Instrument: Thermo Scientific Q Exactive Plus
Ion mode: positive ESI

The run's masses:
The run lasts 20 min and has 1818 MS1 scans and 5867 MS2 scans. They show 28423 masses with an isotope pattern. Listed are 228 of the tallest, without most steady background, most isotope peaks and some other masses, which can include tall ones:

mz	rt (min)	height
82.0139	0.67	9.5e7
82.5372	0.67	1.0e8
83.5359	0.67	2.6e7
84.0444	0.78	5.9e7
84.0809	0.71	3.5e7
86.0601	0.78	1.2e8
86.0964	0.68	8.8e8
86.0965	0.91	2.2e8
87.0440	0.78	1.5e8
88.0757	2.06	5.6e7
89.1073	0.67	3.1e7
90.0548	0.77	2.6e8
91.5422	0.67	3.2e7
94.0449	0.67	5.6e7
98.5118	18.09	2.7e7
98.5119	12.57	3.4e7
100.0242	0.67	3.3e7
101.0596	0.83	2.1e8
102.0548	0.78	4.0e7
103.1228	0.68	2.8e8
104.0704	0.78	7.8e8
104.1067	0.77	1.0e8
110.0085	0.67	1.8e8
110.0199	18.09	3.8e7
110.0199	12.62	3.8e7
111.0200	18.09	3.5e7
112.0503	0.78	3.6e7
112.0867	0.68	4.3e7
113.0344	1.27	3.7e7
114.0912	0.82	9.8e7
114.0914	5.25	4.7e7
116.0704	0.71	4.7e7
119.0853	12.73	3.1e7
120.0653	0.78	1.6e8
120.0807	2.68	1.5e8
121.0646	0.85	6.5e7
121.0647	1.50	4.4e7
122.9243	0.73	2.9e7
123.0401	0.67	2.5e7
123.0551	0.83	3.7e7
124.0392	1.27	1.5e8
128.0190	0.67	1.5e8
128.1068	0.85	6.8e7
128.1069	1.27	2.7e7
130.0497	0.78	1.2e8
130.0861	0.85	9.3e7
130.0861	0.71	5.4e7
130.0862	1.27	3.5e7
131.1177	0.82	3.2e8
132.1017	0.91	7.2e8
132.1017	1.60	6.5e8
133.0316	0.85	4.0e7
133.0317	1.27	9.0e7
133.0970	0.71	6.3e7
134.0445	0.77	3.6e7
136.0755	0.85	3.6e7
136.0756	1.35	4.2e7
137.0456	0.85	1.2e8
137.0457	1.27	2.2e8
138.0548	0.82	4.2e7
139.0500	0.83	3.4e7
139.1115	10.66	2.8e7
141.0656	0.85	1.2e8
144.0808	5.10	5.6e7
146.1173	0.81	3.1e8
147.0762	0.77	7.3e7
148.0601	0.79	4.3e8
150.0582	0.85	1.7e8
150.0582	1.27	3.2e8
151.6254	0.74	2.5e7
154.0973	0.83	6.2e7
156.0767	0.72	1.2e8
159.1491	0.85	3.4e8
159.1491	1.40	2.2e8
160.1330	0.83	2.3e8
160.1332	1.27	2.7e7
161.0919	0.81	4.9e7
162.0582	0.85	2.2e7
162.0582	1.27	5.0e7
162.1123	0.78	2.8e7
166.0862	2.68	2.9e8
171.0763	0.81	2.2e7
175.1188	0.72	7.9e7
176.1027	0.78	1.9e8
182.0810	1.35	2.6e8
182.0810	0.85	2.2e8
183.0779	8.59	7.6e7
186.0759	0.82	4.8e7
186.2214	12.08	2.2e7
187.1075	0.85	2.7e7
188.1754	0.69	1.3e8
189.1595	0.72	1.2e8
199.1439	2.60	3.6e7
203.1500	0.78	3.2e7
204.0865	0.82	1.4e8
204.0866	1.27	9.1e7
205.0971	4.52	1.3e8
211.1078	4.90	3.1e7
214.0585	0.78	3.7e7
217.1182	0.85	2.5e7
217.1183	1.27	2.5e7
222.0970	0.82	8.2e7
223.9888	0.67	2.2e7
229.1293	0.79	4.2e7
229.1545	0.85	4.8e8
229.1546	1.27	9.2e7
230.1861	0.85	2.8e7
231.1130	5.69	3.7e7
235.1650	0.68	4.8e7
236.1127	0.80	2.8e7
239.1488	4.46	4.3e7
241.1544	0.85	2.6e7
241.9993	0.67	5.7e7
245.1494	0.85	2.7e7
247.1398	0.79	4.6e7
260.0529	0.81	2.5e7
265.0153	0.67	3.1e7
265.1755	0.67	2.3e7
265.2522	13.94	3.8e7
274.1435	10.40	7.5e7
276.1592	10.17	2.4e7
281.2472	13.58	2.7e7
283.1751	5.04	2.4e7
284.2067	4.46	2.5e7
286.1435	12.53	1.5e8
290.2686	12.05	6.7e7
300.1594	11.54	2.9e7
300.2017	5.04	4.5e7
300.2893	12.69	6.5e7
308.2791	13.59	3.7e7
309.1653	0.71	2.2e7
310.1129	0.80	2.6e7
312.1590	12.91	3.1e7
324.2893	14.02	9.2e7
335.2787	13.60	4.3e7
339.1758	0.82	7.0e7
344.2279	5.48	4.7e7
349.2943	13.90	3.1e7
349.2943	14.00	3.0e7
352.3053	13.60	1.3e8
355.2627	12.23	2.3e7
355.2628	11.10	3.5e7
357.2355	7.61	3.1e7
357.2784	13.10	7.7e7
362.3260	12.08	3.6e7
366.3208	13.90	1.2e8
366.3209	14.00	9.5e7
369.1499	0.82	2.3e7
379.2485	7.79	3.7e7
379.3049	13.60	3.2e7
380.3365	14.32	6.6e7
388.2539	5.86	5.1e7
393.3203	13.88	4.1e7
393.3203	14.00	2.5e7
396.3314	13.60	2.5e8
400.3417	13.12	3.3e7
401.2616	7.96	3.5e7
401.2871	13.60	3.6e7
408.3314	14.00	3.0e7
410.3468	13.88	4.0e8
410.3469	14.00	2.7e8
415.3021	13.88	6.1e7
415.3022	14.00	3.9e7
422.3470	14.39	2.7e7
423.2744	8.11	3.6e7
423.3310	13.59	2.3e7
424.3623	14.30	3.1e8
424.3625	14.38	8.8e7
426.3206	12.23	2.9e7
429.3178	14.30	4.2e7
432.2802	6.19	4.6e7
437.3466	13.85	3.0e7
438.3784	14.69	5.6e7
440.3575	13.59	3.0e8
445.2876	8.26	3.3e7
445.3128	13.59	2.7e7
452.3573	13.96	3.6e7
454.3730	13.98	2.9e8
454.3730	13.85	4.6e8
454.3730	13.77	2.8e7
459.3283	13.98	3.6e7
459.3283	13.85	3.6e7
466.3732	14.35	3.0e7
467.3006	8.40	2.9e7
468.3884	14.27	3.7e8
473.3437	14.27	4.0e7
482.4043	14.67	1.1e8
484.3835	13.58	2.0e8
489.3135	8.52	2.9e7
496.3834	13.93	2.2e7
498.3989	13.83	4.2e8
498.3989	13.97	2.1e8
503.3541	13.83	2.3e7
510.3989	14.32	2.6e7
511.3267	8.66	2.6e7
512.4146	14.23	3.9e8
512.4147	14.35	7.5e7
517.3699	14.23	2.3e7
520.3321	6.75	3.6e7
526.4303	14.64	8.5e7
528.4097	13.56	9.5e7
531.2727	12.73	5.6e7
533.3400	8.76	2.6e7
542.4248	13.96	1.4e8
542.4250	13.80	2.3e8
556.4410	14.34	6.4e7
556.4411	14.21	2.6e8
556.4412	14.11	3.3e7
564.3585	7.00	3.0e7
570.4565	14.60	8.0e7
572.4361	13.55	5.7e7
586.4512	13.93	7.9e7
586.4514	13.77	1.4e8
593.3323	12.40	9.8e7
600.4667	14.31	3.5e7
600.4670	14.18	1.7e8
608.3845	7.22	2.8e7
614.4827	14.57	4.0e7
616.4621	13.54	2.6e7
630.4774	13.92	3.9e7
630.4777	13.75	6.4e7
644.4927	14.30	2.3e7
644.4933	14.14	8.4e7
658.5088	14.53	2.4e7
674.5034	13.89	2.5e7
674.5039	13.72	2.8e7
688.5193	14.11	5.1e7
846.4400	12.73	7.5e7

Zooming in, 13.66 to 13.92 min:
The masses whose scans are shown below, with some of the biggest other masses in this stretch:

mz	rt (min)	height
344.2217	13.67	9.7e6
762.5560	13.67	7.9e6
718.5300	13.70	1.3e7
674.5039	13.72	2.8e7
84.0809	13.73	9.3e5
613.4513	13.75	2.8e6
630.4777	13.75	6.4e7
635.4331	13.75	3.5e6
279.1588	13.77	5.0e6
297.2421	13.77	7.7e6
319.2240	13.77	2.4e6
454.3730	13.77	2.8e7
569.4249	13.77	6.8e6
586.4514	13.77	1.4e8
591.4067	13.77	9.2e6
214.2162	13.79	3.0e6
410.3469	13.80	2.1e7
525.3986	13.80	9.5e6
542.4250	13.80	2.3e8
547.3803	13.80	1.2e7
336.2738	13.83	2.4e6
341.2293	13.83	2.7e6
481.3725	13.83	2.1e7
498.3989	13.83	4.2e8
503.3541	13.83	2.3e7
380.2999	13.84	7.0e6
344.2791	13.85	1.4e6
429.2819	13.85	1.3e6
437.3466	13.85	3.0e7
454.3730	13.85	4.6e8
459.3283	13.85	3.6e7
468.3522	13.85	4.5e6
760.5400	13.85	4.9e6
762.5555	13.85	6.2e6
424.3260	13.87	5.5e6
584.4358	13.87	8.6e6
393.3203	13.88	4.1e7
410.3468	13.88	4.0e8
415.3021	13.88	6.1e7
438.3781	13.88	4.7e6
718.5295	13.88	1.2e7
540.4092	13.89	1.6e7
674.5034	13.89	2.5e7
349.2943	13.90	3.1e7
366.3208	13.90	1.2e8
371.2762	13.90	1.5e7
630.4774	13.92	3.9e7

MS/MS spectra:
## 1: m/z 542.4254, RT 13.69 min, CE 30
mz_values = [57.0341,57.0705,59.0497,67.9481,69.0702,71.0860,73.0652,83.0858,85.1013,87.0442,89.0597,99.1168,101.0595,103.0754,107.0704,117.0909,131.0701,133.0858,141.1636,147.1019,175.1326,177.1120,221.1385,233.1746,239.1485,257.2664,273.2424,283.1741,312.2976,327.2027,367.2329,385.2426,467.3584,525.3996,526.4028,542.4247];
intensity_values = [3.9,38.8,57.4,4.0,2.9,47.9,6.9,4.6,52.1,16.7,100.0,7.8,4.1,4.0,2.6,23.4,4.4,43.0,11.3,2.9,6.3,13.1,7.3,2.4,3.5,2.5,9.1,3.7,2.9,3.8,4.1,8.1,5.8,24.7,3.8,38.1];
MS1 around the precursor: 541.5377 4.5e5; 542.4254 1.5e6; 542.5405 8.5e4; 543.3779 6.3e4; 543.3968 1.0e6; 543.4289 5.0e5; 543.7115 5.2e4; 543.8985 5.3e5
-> [M+NH4]+ of C27H56O9; a weak lead is CCCCCCCCCCOCC(C)OCCOCCOCCOCCOCCOCCOCCO or something close to it. Estimated probability 0.52. Class: Organooxygen compounds.
Structure candidates for C27H56O9 [M+NH4]+, most likely first: 0.39 CCCCCCCCCCOCC(C)OCCOCCOCCOCCOCCOCCOCCO | 0.04 CCCCCCCCCCOCCCOCCOCCOCCOCCOCCOCCOCCO (in silico) | 0.03 CCCCCCCCCCCOCCOCCOCCOCCOCCOCCOCCOCCO | 0.54 none of these
Annotated peaks: m/z 542.4247 C27H60NO9+ (precursor) | m/z 525.3996 C27H57O9+ (NH3 lost) | m/z 467.3584 C24H51O8+ (C3H9NO lost) | m/z 385.2426 C17H37O9+ | m/z 273.2424 C16H33O3+ | m/z 221.1385 C10H21O5+ | m/z 177.1120 C8H17O4+ | m/z 175.1326 C9H19O3+ | m/z 141.1636 C10H21+ | m/z 133.0858 C6H13O3+ | m/z 131.0701 C6H11O3+ | m/z 117.0909 C6H13O2+ | m/z 101.0595 C5H9O2+ | m/z 99.1168 C7H15+ | m/z 89.0597 C4H9O2+ | m/z 87.0442 C4H7O2+ | m/z 85.1013 C6H13+ | m/z 83.0858 C6H11+ | m/z 73.0652 C4H9O+ | m/z 71.0860 C5H11+ | m/z 59.0497 C3H7O+ | m/z 57.0705 C4H9+

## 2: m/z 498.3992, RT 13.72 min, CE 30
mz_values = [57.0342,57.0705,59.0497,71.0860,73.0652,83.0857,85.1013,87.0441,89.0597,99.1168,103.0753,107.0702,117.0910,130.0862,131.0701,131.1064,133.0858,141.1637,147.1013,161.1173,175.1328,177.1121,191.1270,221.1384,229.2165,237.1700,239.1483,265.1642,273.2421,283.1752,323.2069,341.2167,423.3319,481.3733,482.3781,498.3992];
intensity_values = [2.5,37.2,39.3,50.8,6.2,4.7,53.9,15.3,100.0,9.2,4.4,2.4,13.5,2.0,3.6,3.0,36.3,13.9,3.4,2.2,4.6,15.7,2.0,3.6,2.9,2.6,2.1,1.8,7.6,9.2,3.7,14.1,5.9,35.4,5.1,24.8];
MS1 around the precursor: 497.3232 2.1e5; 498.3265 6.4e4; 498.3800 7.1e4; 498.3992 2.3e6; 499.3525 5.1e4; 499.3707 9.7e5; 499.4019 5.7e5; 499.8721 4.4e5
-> [M+NH4]+ of C25H52O8; a weak lead is CCCCCCCCCCCOCCOCCOCCOCCOCCOCCOCCO or something close to it. Estimated probability 0.52. Class: Organooxygen compounds.
Annotated peaks: m/z 498.3992 C25H56NO8+ (precursor) | m/z 481.3733 C25H53O8+ (NH3 lost) | m/z 423.3319 C22H47O7+ (C3H9NO lost) | m/z 341.2167 C15H33O8+ | m/z 283.1752 C12H27O7+ | m/z 273.2421 C16H33O3+ | m/z 177.1121 C8H17O4+ | m/z 175.1328 C9H19O3+ | m/z 141.1637 C10H21+ | m/z 133.0858 C6H13O3+ | m/z 117.0910 C6H13O2+ | m/z 103.0753 C5H11O2+ | m/z 99.1168 C7H15+ | m/z 89.0597 C4H9O2+ | m/z 87.0441 C4H7O2+ | m/z 85.1013 C6H13+ | m/z 83.0857 C6H11+ | m/z 73.0652 C4H9O+ | m/z 71.0860 C5H11+ | m/z 59.0497 C3H7O+ | m/z 57.0705 C4H9+

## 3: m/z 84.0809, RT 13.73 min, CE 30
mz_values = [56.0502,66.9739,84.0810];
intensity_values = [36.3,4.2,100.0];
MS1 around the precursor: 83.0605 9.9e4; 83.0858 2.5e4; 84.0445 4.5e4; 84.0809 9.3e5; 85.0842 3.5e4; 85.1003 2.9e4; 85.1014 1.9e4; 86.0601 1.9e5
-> The ion is C5H10N+. Estimated probability 1.00.
Structure candidates for C5H9N [M+H]+, most likely first: 0.14 Pentanenitrile, CCCCC#N | 0.07 2-Methylbutyronitrile, CCC(C)C#N | 0.79 none of these
Annotated peaks: m/z 84.0810 C5H10N+ (precursor) | m/z 56.0502 C3H6N+ (C2H4 lost)

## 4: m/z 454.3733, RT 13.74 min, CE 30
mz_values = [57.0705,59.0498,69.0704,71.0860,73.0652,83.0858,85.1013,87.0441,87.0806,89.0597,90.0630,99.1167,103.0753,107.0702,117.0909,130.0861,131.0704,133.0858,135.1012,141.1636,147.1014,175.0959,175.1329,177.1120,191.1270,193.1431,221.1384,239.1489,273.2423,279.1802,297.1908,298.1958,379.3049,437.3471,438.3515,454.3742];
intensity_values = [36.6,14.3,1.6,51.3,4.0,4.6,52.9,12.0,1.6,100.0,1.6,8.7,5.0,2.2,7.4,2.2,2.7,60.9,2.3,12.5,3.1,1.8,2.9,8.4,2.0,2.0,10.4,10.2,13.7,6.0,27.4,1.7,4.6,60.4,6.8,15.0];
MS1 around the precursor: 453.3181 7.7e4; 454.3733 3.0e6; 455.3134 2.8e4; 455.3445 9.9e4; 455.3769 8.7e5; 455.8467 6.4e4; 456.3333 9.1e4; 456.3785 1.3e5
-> Likely formula C23H48O7 ([M+NH4]+, ion C23H52NO7+). Estimated probability 0.97. Class: Organooxygen compounds.
Structure candidates for C23H48O7 [M+NH4]+, most likely first: 0.17 CCCCCCCCCCOCC(C)OCCOCCOCCOCCOCCO (in silico) | 0.83 none of these
Annotated peaks: m/z 454.3742 C23H52NO7+ (precursor) | m/z 437.3471 C23H49O7+ (NH3 lost) | m/z 379.3049 C20H43O6+ (C3H9NO lost) | m/z 297.1908 C13H29O7+ | m/z 239.1489 C10H23O6+ | m/z 221.1384 C10H21O5+ | m/z 177.1120 C8H17O4+ | m/z 141.1636 C10H21+ | m/z 133.0858 C6H13O3+ | m/z 117.0909 C6H13O2+ | m/z 103.0753 C5H11O2+ | m/z 99.1167 C7H15+ | m/z 89.0597 C4H9O2+ | m/z 87.0441 C4H7O2+ | m/z 85.1013 C6H13+ | m/z 83.0858 C6H11+ | m/z 71.0860 C5H11+ | m/z 59.0498 C3H7O+ | m/z 57.0705 C4H9+

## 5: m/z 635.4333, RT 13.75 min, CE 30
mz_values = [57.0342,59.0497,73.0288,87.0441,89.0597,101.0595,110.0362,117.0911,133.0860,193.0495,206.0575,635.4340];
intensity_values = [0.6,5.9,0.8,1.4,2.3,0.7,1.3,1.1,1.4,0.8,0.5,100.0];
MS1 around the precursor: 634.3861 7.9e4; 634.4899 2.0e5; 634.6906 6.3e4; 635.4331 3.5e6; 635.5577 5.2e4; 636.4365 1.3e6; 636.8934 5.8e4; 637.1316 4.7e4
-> Likely formula C31H64O11 ([M+Na]+, ion C31H64NaO11+). Estimated probability 0.90. Class: Organooxygen compounds. This ion alone may not settle the call.
Annotated peaks: m/z 635.4340 C31H64NaO11+ (precursor) | m/z 193.0495 C10H9O4+ | m/z 133.0860 C6H13O3+ | m/z 117.0911 C6H13O2+ | m/z 110.0362 C6H6O2+• | m/z 101.0595 C5H9O2+ | m/z 89.0597 C4H9O2+ | m/z 87.0441 C4H7O2+ | m/z 73.0288 C3H5O2+ | m/z 59.0497 C3H7O+ | m/z 57.0342 C3H5O+

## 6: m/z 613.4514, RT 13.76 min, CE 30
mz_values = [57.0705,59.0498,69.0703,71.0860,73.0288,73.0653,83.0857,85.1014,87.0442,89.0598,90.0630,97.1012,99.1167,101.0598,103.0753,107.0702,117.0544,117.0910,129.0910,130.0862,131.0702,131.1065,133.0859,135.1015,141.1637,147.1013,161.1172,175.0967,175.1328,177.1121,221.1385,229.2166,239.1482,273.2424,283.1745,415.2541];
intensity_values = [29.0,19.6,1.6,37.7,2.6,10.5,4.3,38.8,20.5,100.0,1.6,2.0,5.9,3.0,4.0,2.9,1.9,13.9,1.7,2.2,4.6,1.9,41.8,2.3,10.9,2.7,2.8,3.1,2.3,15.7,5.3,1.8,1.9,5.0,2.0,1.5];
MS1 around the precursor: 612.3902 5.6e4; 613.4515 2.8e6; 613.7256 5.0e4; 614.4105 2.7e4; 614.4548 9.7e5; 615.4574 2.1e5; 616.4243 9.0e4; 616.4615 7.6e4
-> Appears at about the same time as scan 5, and together they fit one molecule, C31H64O11, as [M+Na]+ there and [M+H]+ here. That would make the ion C31H65O11+.
Structure candidates for C31H64O11 [M+H]+, most likely first: 0.17 CCCCCCCCCCCOCCOCCOCCOCCOCCOCCOCCOCCOCCOCCO | 0.06 CCCCCCCCCCOCCCOCCOCCOCCOCCOCCOCCOCCOCCOCCO (in silico) | 0.03 CCCCCCCCCCOCC(C)OCCOCCOCCOCCOCCOCCOCCOCCOCCO (in silico) | 0.74 none of these
Annotated peaks: m/z 273.2424 C16H33O3+ | m/z 221.1385 C10H21O5+ | m/z 177.1121 C8H17O4+ | m/z 141.1637 C10H21+ | m/z 133.0859 C6H13O3+ | m/z 131.0702 C6H11O3+ | m/z 117.0910 C6H13O2+ | m/z 103.0753 C5H11O2+ | m/z 99.1167 C7H15+ | m/z 89.0598 C4H9O2+ | m/z 87.0442 C4H7O2+ | m/z 85.1014 C6H13+ | m/z 83.0857 C6H11+ | m/z 73.0653 C4H9O+ | m/z 71.0860 C5H11+ | m/z 59.0498 C3H7O+ | m/z 57.0705 C4H9+

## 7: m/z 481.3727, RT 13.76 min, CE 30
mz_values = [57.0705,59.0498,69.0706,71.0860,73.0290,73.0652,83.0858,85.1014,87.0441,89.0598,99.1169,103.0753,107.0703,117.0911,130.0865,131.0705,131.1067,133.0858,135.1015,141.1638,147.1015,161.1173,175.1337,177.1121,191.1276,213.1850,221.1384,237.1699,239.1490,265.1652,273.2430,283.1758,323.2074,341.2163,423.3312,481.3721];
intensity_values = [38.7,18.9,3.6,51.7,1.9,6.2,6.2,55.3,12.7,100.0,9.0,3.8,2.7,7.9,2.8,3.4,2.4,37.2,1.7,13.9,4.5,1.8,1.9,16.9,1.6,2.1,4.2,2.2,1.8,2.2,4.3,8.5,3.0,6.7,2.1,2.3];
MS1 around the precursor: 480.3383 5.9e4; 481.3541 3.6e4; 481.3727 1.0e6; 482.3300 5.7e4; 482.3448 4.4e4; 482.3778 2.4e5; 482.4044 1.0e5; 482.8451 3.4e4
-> Appears at about the same time as scan 2, and the two masses fit one molecule, C25H52O8, as [M+NH4]+ there and [M+H]+ here. So this ion is probably C25H53O8+.
Annotated peaks: m/z 481.3721 C25H53O8+ (precursor) | m/z 341.2163 C15H33O8+ | m/z 283.1758 C12H27O7+ | m/z 273.2430 C16H33O3+ | m/z 221.1384 C10H21O5+ | m/z 177.1121 C8H17O4+ | m/z 147.1015 C7H15O3+ | m/z 141.1638 C10H21+ | m/z 133.0858 C6H13O3+ | m/z 117.0911 C6H13O2+ | m/z 99.1169 C7H15+ | m/z 89.0598 C4H9O2+ | m/z 87.0441 C4H7O2+ | m/z 85.1014 C6H13+ | m/z 83.0858 C6H11+ | m/z 73.0652 C4H9O+ | m/z 71.0860 C5H11+ | m/z 59.0498 C3H7O+ | m/z 57.0705 C4H9+

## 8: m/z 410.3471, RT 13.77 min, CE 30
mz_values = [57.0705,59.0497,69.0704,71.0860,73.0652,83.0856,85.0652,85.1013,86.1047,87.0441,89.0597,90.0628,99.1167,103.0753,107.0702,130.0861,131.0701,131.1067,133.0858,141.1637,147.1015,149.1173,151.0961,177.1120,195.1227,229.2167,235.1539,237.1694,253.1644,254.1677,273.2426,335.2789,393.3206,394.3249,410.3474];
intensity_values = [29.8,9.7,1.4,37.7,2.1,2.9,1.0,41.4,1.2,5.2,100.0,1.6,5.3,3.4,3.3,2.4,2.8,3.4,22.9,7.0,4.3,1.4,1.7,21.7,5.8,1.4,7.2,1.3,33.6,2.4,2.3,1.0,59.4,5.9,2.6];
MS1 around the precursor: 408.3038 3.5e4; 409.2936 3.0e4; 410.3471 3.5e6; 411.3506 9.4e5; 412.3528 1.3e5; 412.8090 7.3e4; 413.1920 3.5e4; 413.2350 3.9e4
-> Likely formula C21H44O6 ([M+NH4]+, ion C21H48NO6+). Estimated probability 0.98.
Structure candidates for C21H44O6 [M+NH4]+, most likely first: 0.06 CCCCCCCCCCOCCCOCCOCCOCCOCCO (in silico) | 0.05 CCCCCCCCCCOCC(C)OCCOCCOCCOCCO (in silico) | 0.89 none of these
Annotated peaks: m/z 410.3474 C21H48NO6+ (precursor) | m/z 393.3206 C21H45O6+ (NH3 lost) | m/z 253.1644 C11H25O6+ | m/z 195.1227 C8H19O5+ | m/z 147.1015 C7H15O3+ | m/z 141.1637 C10H21+ | m/z 99.1167 C7H15+ | m/z 87.0441 C4H7O2+ | m/z 85.1013 C6H13+ | m/z 71.0860 C5H11+ | m/z 59.0497 C3H7O+ | m/z 57.0705 C4H9+

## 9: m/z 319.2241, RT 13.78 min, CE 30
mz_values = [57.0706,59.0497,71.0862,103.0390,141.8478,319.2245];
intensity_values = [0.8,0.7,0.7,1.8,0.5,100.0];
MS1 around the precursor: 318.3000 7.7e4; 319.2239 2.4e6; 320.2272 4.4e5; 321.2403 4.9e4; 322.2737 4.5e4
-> The ion is C18H32NaO3+. This ion alone may not settle the call. Estimated probability 0.98.
Annotated peaks: m/z 319.2245 C18H32NaO3+ (precursor) | m/z 103.0390 C4H7O3+ | m/z 71.0862 C5H11+ | m/z 59.0497 C3H7O+ | m/z 57.0706 C4H9+

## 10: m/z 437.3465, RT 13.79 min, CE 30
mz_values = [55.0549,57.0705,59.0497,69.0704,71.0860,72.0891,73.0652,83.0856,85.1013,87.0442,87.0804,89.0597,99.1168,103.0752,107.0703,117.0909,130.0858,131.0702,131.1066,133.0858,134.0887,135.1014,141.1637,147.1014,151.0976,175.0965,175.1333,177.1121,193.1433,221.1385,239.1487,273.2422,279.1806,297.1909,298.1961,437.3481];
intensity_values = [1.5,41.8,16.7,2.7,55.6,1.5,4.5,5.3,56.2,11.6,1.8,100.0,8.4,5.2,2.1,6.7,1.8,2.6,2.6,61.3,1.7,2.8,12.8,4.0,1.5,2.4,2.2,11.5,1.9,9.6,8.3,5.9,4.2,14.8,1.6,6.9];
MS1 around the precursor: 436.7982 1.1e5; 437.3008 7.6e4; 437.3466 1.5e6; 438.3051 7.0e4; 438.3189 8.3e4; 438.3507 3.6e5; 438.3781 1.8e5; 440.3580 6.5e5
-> The ion is C23H49O7+. Estimated probability 1.00. Class: Organooxygen compounds.
Annotated peaks: m/z 437.3481 C23H49O7+ (precursor) | m/z 297.1909 C13H29O7+ | m/z 279.1806 C13H27O6+ | m/z 273.2422 C16H33O3+ | m/z 239.1487 C10H23O6+ | m/z 221.1385 C10H21O5+ | m/z 177.1121 C8H17O4+ | m/z 141.1637 C10H21+ | m/z 133.0858 C6H13O3+ | m/z 117.0909 C6H13O2+ | m/z 103.0752 C5H11O2+ | m/z 99.1168 C7H15+ | m/z 89.0597 C4H9O2+ | m/z 87.0442 C4H7O2+ | m/z 85.1013 C6H13+ | m/z 83.0856 C6H11+ | m/z 73.0652 C4H9O+ | m/z 71.0860 C5H11+ | m/z 59.0497 C3H7O+ | m/z 57.0705 C4H9+

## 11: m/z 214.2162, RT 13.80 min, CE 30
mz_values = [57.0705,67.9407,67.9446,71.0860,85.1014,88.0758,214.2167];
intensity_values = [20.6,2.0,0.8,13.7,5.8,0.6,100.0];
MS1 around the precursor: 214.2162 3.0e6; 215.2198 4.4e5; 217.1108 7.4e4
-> The ion is C13H28NO+. Estimated probability 1.00.
Annotated peaks: m/z 214.2167 C13H28NO+ (precursor) | m/z 85.1014 C6H13+ | m/z 71.0860 C5H11+ | m/z 57.0705 C4H9+

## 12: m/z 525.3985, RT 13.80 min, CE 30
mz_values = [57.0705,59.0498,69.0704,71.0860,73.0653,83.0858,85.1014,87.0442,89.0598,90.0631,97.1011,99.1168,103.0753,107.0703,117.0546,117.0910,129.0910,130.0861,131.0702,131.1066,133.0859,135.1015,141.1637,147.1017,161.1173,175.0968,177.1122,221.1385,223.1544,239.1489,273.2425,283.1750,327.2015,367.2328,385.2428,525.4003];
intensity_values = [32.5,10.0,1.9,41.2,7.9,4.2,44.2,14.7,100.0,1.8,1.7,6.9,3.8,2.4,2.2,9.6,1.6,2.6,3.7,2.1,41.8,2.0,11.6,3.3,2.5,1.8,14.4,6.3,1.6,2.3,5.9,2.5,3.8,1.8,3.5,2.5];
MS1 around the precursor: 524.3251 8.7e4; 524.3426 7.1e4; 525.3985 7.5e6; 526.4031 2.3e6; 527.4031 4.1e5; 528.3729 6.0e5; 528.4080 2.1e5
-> Comes out with scan 1, and together they fit one molecule, C27H56O9, as [M+NH4]+ there and [M+H]+ here. The ion is then C27H57O9+.
Structure candidates for C27H56O9 [M+H]+, most likely first: 0.43 CCCCCCCCCCCOCCOCCOCCOCCOCCOCCOCCOCCO | 0.57 none of these
Annotated peaks: m/z 525.4003 C27H57O9+ (precursor) | m/z 273.2425 C16H33O3+ | m/z 221.1385 C10H21O5+ | m/z 177.1122 C8H17O4+ | m/z 141.1637 C10H21+ | m/z 133.0859 C6H13O3+ | m/z 117.0910 C6H13O2+ | m/z 99.1168 C7H15+ | m/z 89.0598 C4H9O2+ | m/z 87.0442 C4H7O2+ | m/z 85.1014 C6H13+ | m/z 83.0858 C6H11+ | m/z 73.0653 C4H9O+ | m/z 71.0860 C5H11+ | m/z 59.0498 C3H7O+ | m/z 57.0705 C4H9+

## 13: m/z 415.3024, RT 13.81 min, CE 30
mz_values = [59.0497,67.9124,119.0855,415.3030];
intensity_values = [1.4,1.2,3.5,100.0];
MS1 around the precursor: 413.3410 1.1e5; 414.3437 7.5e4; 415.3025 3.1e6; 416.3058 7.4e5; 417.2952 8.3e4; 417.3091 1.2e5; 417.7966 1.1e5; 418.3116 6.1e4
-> Likely formula C21H44O6 ([M+Na]+, ion C21H44NaO6+). This ion alone may not settle the call. Estimated probability 0.91.
Annotated peaks: m/z 415.3030 C21H44NaO6+ (precursor) | m/z 119.0855 C9H11+ | m/z 59.0497 C3H7O+

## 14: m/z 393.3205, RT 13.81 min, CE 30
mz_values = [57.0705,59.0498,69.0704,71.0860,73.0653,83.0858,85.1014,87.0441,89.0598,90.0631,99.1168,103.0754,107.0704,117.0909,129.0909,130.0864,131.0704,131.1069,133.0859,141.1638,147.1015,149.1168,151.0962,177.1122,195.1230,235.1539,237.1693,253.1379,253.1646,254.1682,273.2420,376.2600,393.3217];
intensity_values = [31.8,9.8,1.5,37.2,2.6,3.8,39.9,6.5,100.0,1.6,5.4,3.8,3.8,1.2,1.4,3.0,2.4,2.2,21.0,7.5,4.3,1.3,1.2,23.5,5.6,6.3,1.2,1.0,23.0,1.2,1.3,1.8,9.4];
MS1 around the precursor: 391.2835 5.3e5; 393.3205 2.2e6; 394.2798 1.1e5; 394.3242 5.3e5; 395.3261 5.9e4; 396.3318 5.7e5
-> Elutes with scan 13, and the two masses fit one molecule, C21H44O6, as [M+Na]+ there and [M+H]+ here. So this ion is probably C21H45O6+.
Annotated peaks: m/z 393.3217 C21H45O6+ (precursor) | m/z 253.1646 C11H25O6+ | m/z 235.1539 C11H23O5+ | m/z 195.1230 C8H19O5+ | m/z 147.1015 C7H15O3+ | m/z 141.1638 C10H21+ | m/z 99.1168 C7H15+ | m/z 87.0441 C4H7O2+ | m/z 85.1014 C6H13+ | m/z 71.0860 C5H11+ | m/z 59.0498 C3H7O+ | m/z 57.0705 C4H9+

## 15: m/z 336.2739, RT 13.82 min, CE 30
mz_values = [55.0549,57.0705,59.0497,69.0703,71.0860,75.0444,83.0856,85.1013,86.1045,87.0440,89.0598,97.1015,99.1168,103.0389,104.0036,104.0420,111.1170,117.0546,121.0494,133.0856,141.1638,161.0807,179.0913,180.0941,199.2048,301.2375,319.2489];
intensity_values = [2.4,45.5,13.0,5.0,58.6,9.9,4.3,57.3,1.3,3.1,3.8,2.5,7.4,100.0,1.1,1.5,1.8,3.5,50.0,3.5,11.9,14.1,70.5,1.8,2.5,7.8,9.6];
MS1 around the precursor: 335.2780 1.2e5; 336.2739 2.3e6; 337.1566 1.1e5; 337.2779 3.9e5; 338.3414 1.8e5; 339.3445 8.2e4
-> Likely formula C17H34O5 ([M+NH4]+, ion C17H38NO5+). Estimated probability 0.99.
Annotated peaks: m/z 319.2489 C17H35O5+ (NH3 lost) | m/z 301.2375 C17H33O4+ (H2O + NH3 lost) | m/z 179.0913 C7H15O5+ | m/z 161.0807 C7H13O4+ | m/z 141.1638 C10H21+ | m/z 121.0494 C4H9O4+ | m/z 103.0389 C4H7O3+ | m/z 99.1168 C7H15+ | m/z 85.1013 C6H13+ | m/z 83.0856 C6H11+ | m/z 75.0444 C3H7O2+ | m/z 71.0860 C5H11+ | m/z 69.0703 C5H9+ | m/z 59.0497 C3H7O+ | m/z 57.0705 C4H9+

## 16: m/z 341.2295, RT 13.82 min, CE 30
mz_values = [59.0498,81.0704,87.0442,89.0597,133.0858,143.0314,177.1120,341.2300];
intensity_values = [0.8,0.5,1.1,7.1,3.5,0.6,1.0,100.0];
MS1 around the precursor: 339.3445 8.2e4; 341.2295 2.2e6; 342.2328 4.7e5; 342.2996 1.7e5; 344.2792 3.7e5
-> Appears at about the same time as scan 15, and the two masses fit one molecule, C17H34O5, as [M+NH4]+ there and [M+Na]+ here. That would make the ion C17H34NaO5+.
Annotated peaks: m/z 341.2300 C17H34NaO5+ (precursor) | m/z 143.0314 C4H8NaO4+ | m/z 87.0442 C4H7O2+ | m/z 81.0704 C6H9+ | m/z 59.0498 C3H7O+

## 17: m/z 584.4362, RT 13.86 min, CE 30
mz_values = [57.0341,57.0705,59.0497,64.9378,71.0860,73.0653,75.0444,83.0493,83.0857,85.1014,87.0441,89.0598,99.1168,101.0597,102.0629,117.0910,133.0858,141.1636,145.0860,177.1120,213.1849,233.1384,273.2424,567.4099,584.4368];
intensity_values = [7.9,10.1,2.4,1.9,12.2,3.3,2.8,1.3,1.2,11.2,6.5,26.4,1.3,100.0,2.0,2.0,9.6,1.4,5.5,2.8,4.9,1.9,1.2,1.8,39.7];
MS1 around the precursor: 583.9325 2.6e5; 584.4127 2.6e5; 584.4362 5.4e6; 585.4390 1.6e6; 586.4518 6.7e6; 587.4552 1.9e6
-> Likely formula C29H58O10 ([M+NH4]+, ion C29H62NO10+). Estimated probability 0.93.
Annotated peaks: m/z 584.4368 C29H62NO10+ (precursor) | m/z 213.1849 C13H25O2+ | m/z 145.0860 C7H13O3+ | m/z 133.0858 C6H13O3+ | m/z 101.0597 C5H9O2+ | m/z 89.0598 C4H9O2+ | m/z 87.0441 C4H7O2+ | m/z 85.1014 C6H13+ | m/z 71.0860 C5H11+ | m/z 57.0705 C4H9+ | m/z 57.0341 C3H5O+

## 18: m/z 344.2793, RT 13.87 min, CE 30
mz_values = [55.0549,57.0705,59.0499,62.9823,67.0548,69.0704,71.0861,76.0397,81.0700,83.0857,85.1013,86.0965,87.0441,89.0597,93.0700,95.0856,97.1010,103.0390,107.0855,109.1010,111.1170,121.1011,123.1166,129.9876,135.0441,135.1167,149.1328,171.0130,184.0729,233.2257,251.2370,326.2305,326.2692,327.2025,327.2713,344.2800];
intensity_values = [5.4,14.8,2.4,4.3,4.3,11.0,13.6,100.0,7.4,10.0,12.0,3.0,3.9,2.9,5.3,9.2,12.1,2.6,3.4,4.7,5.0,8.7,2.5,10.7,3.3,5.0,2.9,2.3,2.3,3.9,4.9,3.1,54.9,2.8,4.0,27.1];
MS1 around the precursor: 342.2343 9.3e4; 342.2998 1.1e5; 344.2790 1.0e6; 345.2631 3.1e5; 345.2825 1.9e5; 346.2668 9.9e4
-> The ion is C19H38NO4+. Estimated probability 1.00.
Annotated peaks: m/z 344.2800 C19H38NO4+ (precursor) | m/z 326.2692 C19H36NO3+ (H2O lost) | m/z 251.2370 C17H31O+ (C2H7NO3 lost) | m/z 135.1167 C10H15+ | m/z 121.1011 C9H13+ | m/z 111.1170 C8H15+ | m/z 109.1010 C8H13+ | m/z 97.1010 C7H13+ | m/z 95.0856 C7H11+ | m/z 93.0700 C7H9+ | m/z 85.1013 C6H13+ | m/z 83.0857 C6H11+ | m/z 81.0700 C6H9+ | m/z 76.0397 C2H6NO2+ | m/z 71.0861 C5H11+ | m/z 69.0704 C5H9+ | m/z 67.0548 C5H7+ | m/z 57.0705 C4H9+ | m/z 55.0549 C4H7+

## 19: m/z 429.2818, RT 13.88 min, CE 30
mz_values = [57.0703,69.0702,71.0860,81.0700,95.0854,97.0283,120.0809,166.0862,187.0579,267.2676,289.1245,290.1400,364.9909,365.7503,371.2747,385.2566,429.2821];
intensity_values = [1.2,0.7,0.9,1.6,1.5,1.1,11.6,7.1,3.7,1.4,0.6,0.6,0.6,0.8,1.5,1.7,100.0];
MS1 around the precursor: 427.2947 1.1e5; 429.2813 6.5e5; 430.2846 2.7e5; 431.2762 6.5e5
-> By mass alone: 120.0809 C8H10N+, 97.0283 C5H5O2+, 95.0854 C7H11+, 81.0700 C6H9+, 71.0860 C5H11+, 69.0702 C5H9+, 57.0703 C4H9+.

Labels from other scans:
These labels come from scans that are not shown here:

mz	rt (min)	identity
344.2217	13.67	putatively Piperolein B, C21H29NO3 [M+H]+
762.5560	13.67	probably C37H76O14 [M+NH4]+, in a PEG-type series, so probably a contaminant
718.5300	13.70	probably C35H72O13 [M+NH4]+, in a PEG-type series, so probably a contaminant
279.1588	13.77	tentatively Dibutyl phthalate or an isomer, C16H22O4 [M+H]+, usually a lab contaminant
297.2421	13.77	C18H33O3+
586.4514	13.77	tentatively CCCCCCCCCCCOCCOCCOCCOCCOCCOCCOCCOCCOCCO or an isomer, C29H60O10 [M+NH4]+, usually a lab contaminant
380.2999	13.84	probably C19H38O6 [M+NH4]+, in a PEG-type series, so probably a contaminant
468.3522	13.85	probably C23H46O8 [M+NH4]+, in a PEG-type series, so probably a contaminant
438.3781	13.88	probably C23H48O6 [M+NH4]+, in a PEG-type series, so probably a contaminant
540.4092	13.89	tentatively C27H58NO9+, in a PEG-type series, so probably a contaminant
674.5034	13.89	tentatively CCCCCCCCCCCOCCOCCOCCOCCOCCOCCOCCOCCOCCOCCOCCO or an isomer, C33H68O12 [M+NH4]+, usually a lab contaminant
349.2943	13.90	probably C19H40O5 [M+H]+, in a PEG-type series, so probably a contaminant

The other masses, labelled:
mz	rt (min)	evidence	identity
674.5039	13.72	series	probably an ethoxylated polymer, one of a series 44.026 Da apart in neutral mass
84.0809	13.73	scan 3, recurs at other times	C5H10N+ (perhaps background, or a peak's tail)
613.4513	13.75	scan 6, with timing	probably [M+H]+ of the molecule that gives 635.4331 (C31H64O11), in a PEG-type series, so probably a contaminant
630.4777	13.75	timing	probably [M+NH4]+ of the molecule that gives 635.4331 (C31H64O11), in a PEG-type series, so probably a contaminant
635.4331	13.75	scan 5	probably C31H64O11 [M+Na]+, in a PEG-type series, so probably a contaminant
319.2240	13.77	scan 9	probably C18H32NaO3+
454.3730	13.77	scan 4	probably C23H48O7 [M+NH4]+, in a PEG-type series, so probably a contaminant
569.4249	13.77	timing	probably [M+H]+ of the molecule that gives 586.4514 (tentatively CCCCCCCCCCCOCCOCCOCCOCCOCCOCCOCCOCCOCCO or an isomer), usually a lab contaminant
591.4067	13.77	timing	probably [M+Na]+ of the molecule that gives 586.4514 (tentatively CCCCCCCCCCCOCCOCCOCCOCCOCCOCCOCCOCCOCCO or an isomer), usually a lab contaminant
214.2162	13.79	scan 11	C13H28NO+
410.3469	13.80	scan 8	probably C21H44O6 [M+NH4]+, in a PEG-type series, so probably a contaminant
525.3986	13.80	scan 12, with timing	probably [M+H]+ of the molecule that gives 542.4250 (tentatively CCCCCCCCCCOCC(C)OCCOCCOCCOCCOCCOCCOCCO or an isomer), usually a lab contaminant
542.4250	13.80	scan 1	tentatively CCCCCCCCCCOCC(C)OCCOCCOCCOCCOCCOCCOCCO or an isomer, C27H56O9 [M+NH4]+, usually a lab contaminant
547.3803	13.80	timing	probably [M+Na]+ of the molecule that gives 542.4250 (tentatively CCCCCCCCCCOCC(C)OCCOCCOCCOCCOCCOCCOCCO or an isomer), usually a lab contaminant
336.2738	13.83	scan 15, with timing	probably [M+NH4]+ of the molecule that gives 341.2293 (C17H34O5)
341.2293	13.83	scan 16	probably C17H34O5 [M+Na]+
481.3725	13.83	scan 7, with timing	probably [M+H]+ of the molecule that gives 498.3989 (tentatively CCCCCCCCCCCOCCOCCOCCOCCOCCOCCOCCO or an isomer), usually a lab contaminant
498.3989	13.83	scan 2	tentatively CCCCCCCCCCCOCCOCCOCCOCCOCCOCCOCCO or an isomer, C25H52O8 [M+NH4]+, usually a lab contaminant
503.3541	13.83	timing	probably [M+Na]+ of the molecule that gives 498.3989 (tentatively CCCCCCCCCCCOCCOCCOCCOCCOCCOCCOCCO or an isomer), usually a lab contaminant
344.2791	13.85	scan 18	C19H38NO4+
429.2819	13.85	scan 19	not assigned
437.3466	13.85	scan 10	C23H49O7+, which with 459.3283 and 454.3730 fits [M+H]+ of C23H48O7, in a PEG-type series, so probably a contaminant
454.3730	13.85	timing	probably [M+NH4]+ of the molecule that gives 437.3466 (C23H48O7), in a PEG-type series, so probably a contaminant
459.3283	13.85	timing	probably [M+Na]+ of the molecule that gives 437.3466 (C23H48O7), in a PEG-type series, so probably a contaminant
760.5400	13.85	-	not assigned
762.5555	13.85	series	probably an ethoxylated polymer, one of a series 44.026 Da apart in neutral mass
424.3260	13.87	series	probably an ethoxylated polymer, one of a series 44.026 Da apart in neutral mass
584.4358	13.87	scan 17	probably C29H58O10 [M+NH4]+, in a PEG-type series, so probably a contaminant
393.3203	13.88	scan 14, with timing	probably [M+H]+ of the molecule that gives 415.3021 (C21H44O6), in a PEG-type series, so probably a contaminant
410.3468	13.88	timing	probably [M+NH4]+ of the molecule that gives 415.3021 (C21H44O6), in a PEG-type series, so probably a contaminant
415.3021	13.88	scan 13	probably C21H44O6 [M+Na]+, in a PEG-type series, so probably a contaminant
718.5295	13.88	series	probably an ethoxylated polymer, one of a series 44.026 Da apart in neutral mass
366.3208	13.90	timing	probably [M+NH4]+ of the molecule that gives 349.2943 (C19H40O5), in a PEG-type series, so probably a contaminant
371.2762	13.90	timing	probably [M+Na]+ of the molecule that gives 349.2943 (C19H40O5), in a PEG-type series, so probably a contaminant
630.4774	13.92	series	probably an ethoxylated polymer, one of a series 44.026 Da apart in neutral mass

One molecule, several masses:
- At 13.75 min, 3 masses probably come from one molecule, C31H64O11, in a PEG-type series, so probably a contaminant: 635.4331 [M+Na]+, 613.4513 [M+H]+ and 630.4777 [M+NH4]+.
- At 13.77 min, 3 masses probably come from one molecule, tentatively CCCCCCCCCCCOCCOCCOCCOCCOCCOCCOCCOCCOCCO or an isomer (C29H60O10), usually a lab contaminant: 586.4514 [M+NH4]+, 569.4249 [M+H]+ and 591.4067 [M+Na]+.
- At 13.80 min, 3 masses probably come from one molecule, tentatively CCCCCCCCCCOCC(C)OCCOCCOCCOCCOCCOCCOCCO or an isomer (C27H56O9), usually a lab contaminant: 542.4250 [M+NH4]+, 525.3986 [M+H]+ and 547.3803 [M+Na]+.
- At 13.83 min, 3 masses probably come from one molecule, tentatively CCCCCCCCCCCOCCOCCOCCOCCOCCOCCOCCO or an isomer (C25H52O8), usually a lab contaminant: 498.3989 [M+NH4]+, 481.3725 [M+H]+ and 503.3541 [M+Na]+.
- At 13.83 min, 2 masses probably come from one molecule, C17H34O5: 341.2293 [M+Na]+ and 336.2738 [M+NH4]+.
- At 13.85 min, 3 masses probably come from one molecule, C23H48O7, in a PEG-type series, so probably a contaminant: 437.3466 [M+H]+, 459.3283 [M+Na]+ and 454.3730 [M+NH4]+.
- At 13.88 min, 3 masses probably come from one molecule, C21H44O6, in a PEG-type series, so probably a contaminant: 415.3021 [M+Na]+, 393.3203 [M+H]+ and 410.3468 [M+NH4]+.
- At 13.90 min, 3 masses probably come from one molecule, C19H40O5, in a PEG-type series, so probably a contaminant: 349.2943 [M+H]+, 371.2762 [M+Na]+ and 366.3208 [M+NH4]+.